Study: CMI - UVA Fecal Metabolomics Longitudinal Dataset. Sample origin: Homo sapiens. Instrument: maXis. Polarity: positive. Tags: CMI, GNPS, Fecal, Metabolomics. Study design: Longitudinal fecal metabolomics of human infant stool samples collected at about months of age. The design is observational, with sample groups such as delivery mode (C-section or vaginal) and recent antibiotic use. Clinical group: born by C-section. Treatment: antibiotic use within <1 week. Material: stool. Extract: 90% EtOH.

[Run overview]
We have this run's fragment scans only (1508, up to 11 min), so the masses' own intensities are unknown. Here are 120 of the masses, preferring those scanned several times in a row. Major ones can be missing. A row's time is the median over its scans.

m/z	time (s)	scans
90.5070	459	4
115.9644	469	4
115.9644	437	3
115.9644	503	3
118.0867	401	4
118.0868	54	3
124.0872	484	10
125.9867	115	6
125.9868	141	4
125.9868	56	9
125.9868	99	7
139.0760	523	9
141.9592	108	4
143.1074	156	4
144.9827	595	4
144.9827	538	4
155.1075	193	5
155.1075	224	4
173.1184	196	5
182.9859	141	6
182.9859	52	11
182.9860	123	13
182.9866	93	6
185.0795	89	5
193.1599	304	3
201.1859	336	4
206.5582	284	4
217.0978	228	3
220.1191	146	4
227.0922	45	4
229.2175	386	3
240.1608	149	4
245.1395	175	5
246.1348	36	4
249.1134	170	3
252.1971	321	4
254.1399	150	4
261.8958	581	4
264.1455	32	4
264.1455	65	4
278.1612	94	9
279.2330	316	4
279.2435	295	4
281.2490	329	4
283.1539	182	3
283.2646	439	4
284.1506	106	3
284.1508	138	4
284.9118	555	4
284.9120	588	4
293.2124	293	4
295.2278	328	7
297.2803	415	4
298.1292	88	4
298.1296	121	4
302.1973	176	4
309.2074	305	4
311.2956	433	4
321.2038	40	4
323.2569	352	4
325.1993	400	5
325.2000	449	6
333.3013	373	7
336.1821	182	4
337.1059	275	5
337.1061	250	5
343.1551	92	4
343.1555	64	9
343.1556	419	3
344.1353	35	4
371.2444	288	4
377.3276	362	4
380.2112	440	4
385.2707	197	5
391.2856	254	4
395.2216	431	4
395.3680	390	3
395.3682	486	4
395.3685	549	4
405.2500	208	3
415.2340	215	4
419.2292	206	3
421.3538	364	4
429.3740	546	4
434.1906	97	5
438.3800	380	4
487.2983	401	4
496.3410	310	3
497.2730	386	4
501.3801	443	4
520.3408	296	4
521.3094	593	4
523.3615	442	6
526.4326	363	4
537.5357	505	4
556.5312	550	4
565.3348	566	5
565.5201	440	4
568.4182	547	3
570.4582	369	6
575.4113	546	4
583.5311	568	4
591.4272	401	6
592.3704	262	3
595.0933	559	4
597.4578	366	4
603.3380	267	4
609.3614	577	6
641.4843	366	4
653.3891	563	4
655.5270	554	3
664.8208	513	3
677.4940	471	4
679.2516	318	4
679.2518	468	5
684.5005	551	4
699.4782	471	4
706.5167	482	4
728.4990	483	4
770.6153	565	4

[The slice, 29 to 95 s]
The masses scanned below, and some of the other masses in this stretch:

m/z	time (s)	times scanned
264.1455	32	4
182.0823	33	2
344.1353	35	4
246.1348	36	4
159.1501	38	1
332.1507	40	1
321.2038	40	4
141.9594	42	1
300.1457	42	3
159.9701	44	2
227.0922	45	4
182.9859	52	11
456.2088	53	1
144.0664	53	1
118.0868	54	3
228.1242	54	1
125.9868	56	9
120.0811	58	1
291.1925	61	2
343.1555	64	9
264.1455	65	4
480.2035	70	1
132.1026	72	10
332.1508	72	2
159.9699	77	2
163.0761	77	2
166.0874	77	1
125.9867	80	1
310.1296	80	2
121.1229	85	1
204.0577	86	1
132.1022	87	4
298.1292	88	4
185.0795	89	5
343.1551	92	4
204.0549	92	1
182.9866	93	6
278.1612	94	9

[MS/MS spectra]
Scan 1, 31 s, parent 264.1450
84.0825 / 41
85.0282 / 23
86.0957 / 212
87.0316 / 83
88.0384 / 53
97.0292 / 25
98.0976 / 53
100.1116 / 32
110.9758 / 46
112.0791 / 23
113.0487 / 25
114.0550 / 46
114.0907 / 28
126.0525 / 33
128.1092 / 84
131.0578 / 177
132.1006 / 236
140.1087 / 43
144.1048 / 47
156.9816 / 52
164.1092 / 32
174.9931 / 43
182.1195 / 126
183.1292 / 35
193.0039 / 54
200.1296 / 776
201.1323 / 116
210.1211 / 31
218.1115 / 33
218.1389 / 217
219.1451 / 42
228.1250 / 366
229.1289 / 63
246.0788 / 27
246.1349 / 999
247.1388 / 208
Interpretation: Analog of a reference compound (CC(C)CC(NC(C=O)C(O)C(O)C(O)CO)C(=O)O); mass difference -30.0106, -CH2O. 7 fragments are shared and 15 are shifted. Ion C11H22NO6+, neutral C11H21NO6. The formula is firmer than the structure.
Fragment ions: 85.0282 = C4H5O2+; 86.0957 = C5H12N+; 97.0292 = C5H5O2+; 98.0976 = C6H12N+; 114.0550 = C5H8NO2+; 182.1195 = C10H16NO2+; 200.1296 = C10H18NO3+ (loss of CH2O2 + H2O); 218.1389 = C10H20NO4+ (loss of CH2O2); 228.1250 = C11H18NO4+ (loss of 2 H2O); 246.1349 = C11H20NO5+ (loss of H2O)

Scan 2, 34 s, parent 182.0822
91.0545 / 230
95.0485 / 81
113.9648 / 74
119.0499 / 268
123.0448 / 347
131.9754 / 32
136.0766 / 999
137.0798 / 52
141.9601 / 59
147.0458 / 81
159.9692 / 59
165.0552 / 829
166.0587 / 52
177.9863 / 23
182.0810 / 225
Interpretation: The ion is C9H12NO3+. (p = 1.00). Class: Carboxylic acids and derivatives. Possibly formed in the source.
Fragment ions: 91.0545 = C7H7+ (loss of C2H5NO3); 95.0485 = C6H7O+ (loss of C3H5NO2); 119.0499 = C8H7O+ (loss of CH5NO2); 123.0448 = C7H7O2+ (loss of C2H5NO); 136.0766 = C8H10NO+ (loss of CH2O2); 165.0552 = C9H9O3+ (loss of NH3); 182.0810 = precursor

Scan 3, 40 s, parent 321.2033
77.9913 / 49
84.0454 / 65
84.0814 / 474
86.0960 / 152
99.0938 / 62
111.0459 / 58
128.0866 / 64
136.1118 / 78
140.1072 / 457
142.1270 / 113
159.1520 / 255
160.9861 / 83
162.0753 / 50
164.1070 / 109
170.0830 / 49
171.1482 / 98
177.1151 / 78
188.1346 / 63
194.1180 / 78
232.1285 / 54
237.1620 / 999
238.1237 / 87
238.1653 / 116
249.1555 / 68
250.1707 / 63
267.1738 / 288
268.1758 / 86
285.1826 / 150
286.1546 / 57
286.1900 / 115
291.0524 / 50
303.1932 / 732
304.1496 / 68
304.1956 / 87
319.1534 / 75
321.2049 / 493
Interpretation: Ion C14H29N2O6+, likely [M+H]+ of C14H28N2O6; structure open. (p = 0.94). Class: Organooxygen compounds.
Ranked candidates for C14H28N2O6 [M+H]+: CCC(=O)NCCCCCNCC(=O)C(O)C(O)C(O)CO (in silico) (0.16); CNC(CCCCNCC(=O)C(O)C(O)C(O)CO)C(C)=O (0.05); not listed (0.79)
Fragment ions: 84.0454 = C4H6NO+; 84.0814 = C5H10N+; 86.0960 = C5H12N+; 136.1118 = C9H14N+; 140.1072 = C8H14NO+; 164.1070 = C10H14NO+; 170.0830 = C8H12NO3+; 194.1180 = C11H16NO2+; 237.1620 = C13H21N2O2+; 285.1826 = C14H25N2O4+ (loss of 2 H2O); 303.1932 = C14H27N2O5+ (loss of H2O); 321.2049 = precursor

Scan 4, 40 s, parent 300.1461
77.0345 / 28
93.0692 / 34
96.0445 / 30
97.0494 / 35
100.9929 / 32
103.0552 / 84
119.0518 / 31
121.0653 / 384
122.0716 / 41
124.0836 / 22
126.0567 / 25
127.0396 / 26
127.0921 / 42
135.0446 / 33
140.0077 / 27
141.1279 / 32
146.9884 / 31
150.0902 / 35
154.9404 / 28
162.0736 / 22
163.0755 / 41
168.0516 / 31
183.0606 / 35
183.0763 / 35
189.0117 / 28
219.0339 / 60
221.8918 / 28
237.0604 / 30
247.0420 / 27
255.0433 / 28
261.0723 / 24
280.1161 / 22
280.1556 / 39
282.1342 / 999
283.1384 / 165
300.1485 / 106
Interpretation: Ion C14H22NO6+, likely [M+H]+ of C14H21NO6; structure open. (p = 0.94).
Ranked candidates for C14H21NO6 [M+H]+: Oc1ccc(CCNCC2(O)OCC(O)C(O)C2O)cc1 (in silico) (0.06); OCC1OC(O)(CNCCc2ccc(O)cc2)C(O)C1O (in silico) (0.05); not listed (0.89)
Fragment ions: 103.0552 = C8H7+; 121.0653 = C8H9O+; 163.0755 = C10H11O2+; 282.1342 = C14H20NO5+ (loss of H2O); 300.1485 = precursor

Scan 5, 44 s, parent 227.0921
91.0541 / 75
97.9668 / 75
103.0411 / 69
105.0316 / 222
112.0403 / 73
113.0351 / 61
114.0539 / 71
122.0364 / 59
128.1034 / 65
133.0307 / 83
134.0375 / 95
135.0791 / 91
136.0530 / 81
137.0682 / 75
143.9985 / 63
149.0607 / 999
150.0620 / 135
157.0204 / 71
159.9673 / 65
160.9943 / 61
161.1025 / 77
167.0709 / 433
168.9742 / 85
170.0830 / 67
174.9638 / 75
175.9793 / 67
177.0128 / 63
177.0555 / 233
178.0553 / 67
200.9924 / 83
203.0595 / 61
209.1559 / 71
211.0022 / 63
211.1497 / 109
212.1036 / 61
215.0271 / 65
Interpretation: Ion C11H15O5+, likely [M+H]+ of C11H14O5; structure open. (p = 0.84).
Ranked candidates for C11H14O5 [M+H]+: Genipin, COC(=O)C1=COC(O)C2C(CO)=CCC12 (0.26); COC(=O)C1=COC(O)C2C1CC1OC12C (0.07); not listed (0.67)
Fragment ions: 91.0541 = C7H7+; 149.0607 = C9H9O2+ (loss of C2H6O3); 167.0709 = C9H11O3+ (loss of C2H4O2); 177.0555 = C10H9O3+

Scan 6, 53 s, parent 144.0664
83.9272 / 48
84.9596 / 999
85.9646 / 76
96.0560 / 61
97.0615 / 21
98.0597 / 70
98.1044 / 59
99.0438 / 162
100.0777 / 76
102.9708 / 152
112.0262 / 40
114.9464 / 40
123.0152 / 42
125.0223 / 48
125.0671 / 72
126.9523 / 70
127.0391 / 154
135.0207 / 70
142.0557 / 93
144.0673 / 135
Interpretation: Tentative composition C6H10NO3+. Another ion of the same compound would help confirm this. Some main peaks are unassigned, so the spectrum may be mixed.

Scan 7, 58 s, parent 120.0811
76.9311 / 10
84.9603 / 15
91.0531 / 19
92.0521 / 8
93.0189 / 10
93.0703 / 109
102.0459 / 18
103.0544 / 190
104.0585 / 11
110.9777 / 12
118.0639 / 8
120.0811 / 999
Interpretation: The ion is C8H10N+. (p = 1.00).
Fragment ions: 93.0703 = C7H9+ (loss of HCN); 103.0544 = C8H7+ (loss of NH3); 120.0811 = precursor

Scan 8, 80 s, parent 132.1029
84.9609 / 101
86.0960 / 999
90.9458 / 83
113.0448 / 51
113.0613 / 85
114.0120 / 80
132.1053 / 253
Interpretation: Tentatively Leucine, CC(C)CC(N)C(=O)O or a related isomer (C6H13NO2, [M+H]+). (p = 0.61). Class: Carboxylic acids and derivatives.
Fragment ions: 86.0960 = C5H12N+ (loss of CH2O2)

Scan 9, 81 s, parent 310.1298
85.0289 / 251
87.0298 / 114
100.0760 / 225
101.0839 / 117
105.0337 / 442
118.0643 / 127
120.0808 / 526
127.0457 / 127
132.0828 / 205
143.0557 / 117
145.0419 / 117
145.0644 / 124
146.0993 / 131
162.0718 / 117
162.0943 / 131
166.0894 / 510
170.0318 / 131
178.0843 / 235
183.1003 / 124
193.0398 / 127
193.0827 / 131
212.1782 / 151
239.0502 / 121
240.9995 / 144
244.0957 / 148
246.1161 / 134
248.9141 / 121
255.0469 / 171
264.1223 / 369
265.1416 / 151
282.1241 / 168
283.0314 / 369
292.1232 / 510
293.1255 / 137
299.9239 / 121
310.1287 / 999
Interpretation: Tentative composition C15H20NO6+.

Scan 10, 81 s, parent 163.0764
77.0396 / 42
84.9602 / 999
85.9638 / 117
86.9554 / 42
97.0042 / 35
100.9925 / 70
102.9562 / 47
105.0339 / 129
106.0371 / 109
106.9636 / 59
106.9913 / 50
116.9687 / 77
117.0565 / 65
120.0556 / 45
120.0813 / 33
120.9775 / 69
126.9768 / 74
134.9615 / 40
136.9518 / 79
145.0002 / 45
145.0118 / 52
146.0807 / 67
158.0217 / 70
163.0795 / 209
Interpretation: Tentative composition C10H11O2+. This scan alone may not settle the call. Some main peaks are unassigned, so the spectrum may be mixed.

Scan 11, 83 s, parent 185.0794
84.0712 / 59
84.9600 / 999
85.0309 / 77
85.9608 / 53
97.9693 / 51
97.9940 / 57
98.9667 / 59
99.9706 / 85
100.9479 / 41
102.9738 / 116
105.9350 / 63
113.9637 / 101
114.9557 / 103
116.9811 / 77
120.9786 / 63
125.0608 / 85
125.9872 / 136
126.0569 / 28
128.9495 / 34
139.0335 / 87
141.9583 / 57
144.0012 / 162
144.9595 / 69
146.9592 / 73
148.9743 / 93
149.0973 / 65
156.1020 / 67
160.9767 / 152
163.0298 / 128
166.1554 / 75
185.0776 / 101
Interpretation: Tentative composition C7H14NaO4+. This spectrum alone may not be enough to confirm it. Some main peaks are unassigned, so the spectrum may be mixed.

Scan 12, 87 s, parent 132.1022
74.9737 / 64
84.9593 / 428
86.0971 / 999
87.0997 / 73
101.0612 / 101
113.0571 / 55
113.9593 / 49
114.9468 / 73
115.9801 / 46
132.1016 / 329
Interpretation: Tentatively Leucine, CC(C)CC(N)C(=O)O or a related isomer (C6H13NO2, [M+H]+). (p = 0.58). Class: Carboxylic acids and derivatives.
Fragment ions: 86.0971 = C5H12N+ (loss of CH2O2); 101.0612 = C5H9O2+ (loss of CH5N); 132.1016 = precursor

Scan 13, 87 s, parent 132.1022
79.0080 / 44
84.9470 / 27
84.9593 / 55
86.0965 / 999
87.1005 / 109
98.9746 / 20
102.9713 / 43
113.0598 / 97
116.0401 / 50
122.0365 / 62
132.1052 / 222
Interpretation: Tentatively Leucine, CC(C)CC(N)C(=O)O or a related isomer (C6H13NO2, [M+H]+). (p = 0.57). Class: Carboxylic acids and derivatives. This scan alone may not settle the call.
Fragment ions: 86.0965 = C5H12N+ (loss of CH2O2)

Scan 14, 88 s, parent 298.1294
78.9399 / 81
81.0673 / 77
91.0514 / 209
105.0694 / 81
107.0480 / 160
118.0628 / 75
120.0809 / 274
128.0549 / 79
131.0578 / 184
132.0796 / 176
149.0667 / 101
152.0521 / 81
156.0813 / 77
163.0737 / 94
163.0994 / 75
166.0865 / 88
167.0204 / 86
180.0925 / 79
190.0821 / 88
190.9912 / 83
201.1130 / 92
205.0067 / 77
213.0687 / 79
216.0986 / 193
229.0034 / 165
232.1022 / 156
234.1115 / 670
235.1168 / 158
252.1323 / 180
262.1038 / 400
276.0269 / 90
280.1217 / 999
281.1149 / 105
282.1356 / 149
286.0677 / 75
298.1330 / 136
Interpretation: Tentative composition C14H20NO6+.

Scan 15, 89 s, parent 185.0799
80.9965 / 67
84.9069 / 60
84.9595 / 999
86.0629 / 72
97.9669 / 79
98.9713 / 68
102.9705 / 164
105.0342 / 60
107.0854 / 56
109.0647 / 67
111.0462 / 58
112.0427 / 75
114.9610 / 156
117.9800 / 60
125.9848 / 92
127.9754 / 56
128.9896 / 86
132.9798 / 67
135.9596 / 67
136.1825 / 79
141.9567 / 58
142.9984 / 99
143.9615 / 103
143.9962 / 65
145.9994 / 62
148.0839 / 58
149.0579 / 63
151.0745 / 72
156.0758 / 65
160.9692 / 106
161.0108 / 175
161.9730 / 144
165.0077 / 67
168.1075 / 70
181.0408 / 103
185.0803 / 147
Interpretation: Fragments with one fitting formula: 107.0854 C8H11+. No confident formula. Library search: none.

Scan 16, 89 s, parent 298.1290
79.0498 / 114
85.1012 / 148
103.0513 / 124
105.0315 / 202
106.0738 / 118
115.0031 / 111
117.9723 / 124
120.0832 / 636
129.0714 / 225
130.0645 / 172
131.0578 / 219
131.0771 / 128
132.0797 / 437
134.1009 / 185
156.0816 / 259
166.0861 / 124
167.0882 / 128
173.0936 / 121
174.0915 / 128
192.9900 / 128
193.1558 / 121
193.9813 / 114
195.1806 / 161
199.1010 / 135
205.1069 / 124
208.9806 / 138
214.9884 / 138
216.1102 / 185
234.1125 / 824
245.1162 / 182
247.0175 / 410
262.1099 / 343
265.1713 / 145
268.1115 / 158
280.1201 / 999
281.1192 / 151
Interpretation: The ion is C14H20NO6+.

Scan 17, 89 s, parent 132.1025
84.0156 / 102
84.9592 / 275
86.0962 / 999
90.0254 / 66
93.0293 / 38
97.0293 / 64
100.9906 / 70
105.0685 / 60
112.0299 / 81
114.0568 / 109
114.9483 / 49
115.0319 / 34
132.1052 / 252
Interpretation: Ion C6H14NO2+, likely [M+H]+ of C6H13NO2; structure open. (p = 0.91). Class: Carboxylic acids and derivatives. This scan alone may not settle the call.
Ranked candidates for C6H13NO2 [M+H]+: Leucine, CC(C)CC(N)C(=O)O (0.43); Isoleucine, CCC(C)C(N)C(=O)O (0.07); not listed (0.50)
Fragment ions: 86.0962 = C5H12N+ (loss of CH2O2)

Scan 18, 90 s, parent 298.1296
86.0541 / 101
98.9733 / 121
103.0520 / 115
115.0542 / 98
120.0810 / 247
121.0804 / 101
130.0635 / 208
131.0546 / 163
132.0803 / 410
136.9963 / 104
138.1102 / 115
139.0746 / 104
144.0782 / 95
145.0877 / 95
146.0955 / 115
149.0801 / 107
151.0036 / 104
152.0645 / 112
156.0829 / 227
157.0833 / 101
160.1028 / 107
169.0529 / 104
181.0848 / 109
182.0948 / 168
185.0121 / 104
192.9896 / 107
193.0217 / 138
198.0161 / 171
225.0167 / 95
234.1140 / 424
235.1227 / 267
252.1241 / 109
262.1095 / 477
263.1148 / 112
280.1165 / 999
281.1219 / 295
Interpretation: Tentative composition C14H20NO6+.

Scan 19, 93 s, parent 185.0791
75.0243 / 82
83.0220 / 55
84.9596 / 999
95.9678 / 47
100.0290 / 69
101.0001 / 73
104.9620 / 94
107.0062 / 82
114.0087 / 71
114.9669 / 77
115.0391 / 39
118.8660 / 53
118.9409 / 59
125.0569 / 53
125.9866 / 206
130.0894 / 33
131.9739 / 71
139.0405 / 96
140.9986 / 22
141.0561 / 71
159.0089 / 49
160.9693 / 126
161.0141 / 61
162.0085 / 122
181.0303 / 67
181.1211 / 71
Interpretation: Fragments with one fitting formula: 141.0561 C7H9O3+, 139.0405 C7H7O3+. No confident formula. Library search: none.

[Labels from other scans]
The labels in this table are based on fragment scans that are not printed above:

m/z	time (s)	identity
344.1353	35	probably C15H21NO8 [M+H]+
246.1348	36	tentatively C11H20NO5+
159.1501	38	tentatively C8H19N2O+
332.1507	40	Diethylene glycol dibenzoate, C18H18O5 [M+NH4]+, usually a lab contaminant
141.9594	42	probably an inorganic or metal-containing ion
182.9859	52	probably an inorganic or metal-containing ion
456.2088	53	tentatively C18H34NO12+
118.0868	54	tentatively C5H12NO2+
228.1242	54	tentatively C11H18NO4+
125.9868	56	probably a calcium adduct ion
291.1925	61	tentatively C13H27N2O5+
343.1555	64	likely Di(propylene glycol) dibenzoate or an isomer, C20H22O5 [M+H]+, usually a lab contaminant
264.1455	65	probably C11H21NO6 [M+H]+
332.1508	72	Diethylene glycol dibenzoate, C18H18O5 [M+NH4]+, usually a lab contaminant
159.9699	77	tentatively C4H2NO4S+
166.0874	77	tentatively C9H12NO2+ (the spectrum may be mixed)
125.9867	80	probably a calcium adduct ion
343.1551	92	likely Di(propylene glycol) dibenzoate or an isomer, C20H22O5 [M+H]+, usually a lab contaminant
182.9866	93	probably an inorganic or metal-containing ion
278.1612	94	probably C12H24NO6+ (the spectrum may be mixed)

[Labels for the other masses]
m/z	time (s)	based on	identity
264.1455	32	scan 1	C11H22NO6+
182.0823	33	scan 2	C9H12NO3+
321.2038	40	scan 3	probably C14H28N2O6 [M+H]+
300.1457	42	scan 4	probably C14H21NO6 [M+H]+
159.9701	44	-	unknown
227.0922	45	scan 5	probably C11H14O5 [M+H]+
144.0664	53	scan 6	tentatively C6H10NO3+ (the spectrum may be mixed)
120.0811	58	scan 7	C8H10N+
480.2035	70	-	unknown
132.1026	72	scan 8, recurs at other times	tentatively Leucine or an isomer, C6H13NO2 [M+H]+ (perhaps background, or a peak's tail)
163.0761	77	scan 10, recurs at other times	tentatively C10H11O2+ (the spectrum may be mixed) (perhaps background, or a peak's tail)
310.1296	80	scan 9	tentatively C15H20NO6+
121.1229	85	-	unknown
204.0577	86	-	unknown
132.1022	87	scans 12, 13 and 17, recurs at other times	tentatively Leucine or an isomer, C6H13NO2 [M+H]+ (perhaps background, or a peak's tail)
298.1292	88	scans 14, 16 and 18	tentatively C14H20NO6+
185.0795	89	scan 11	tentatively C7H14NaO4+ (the spectrum may be mixed)
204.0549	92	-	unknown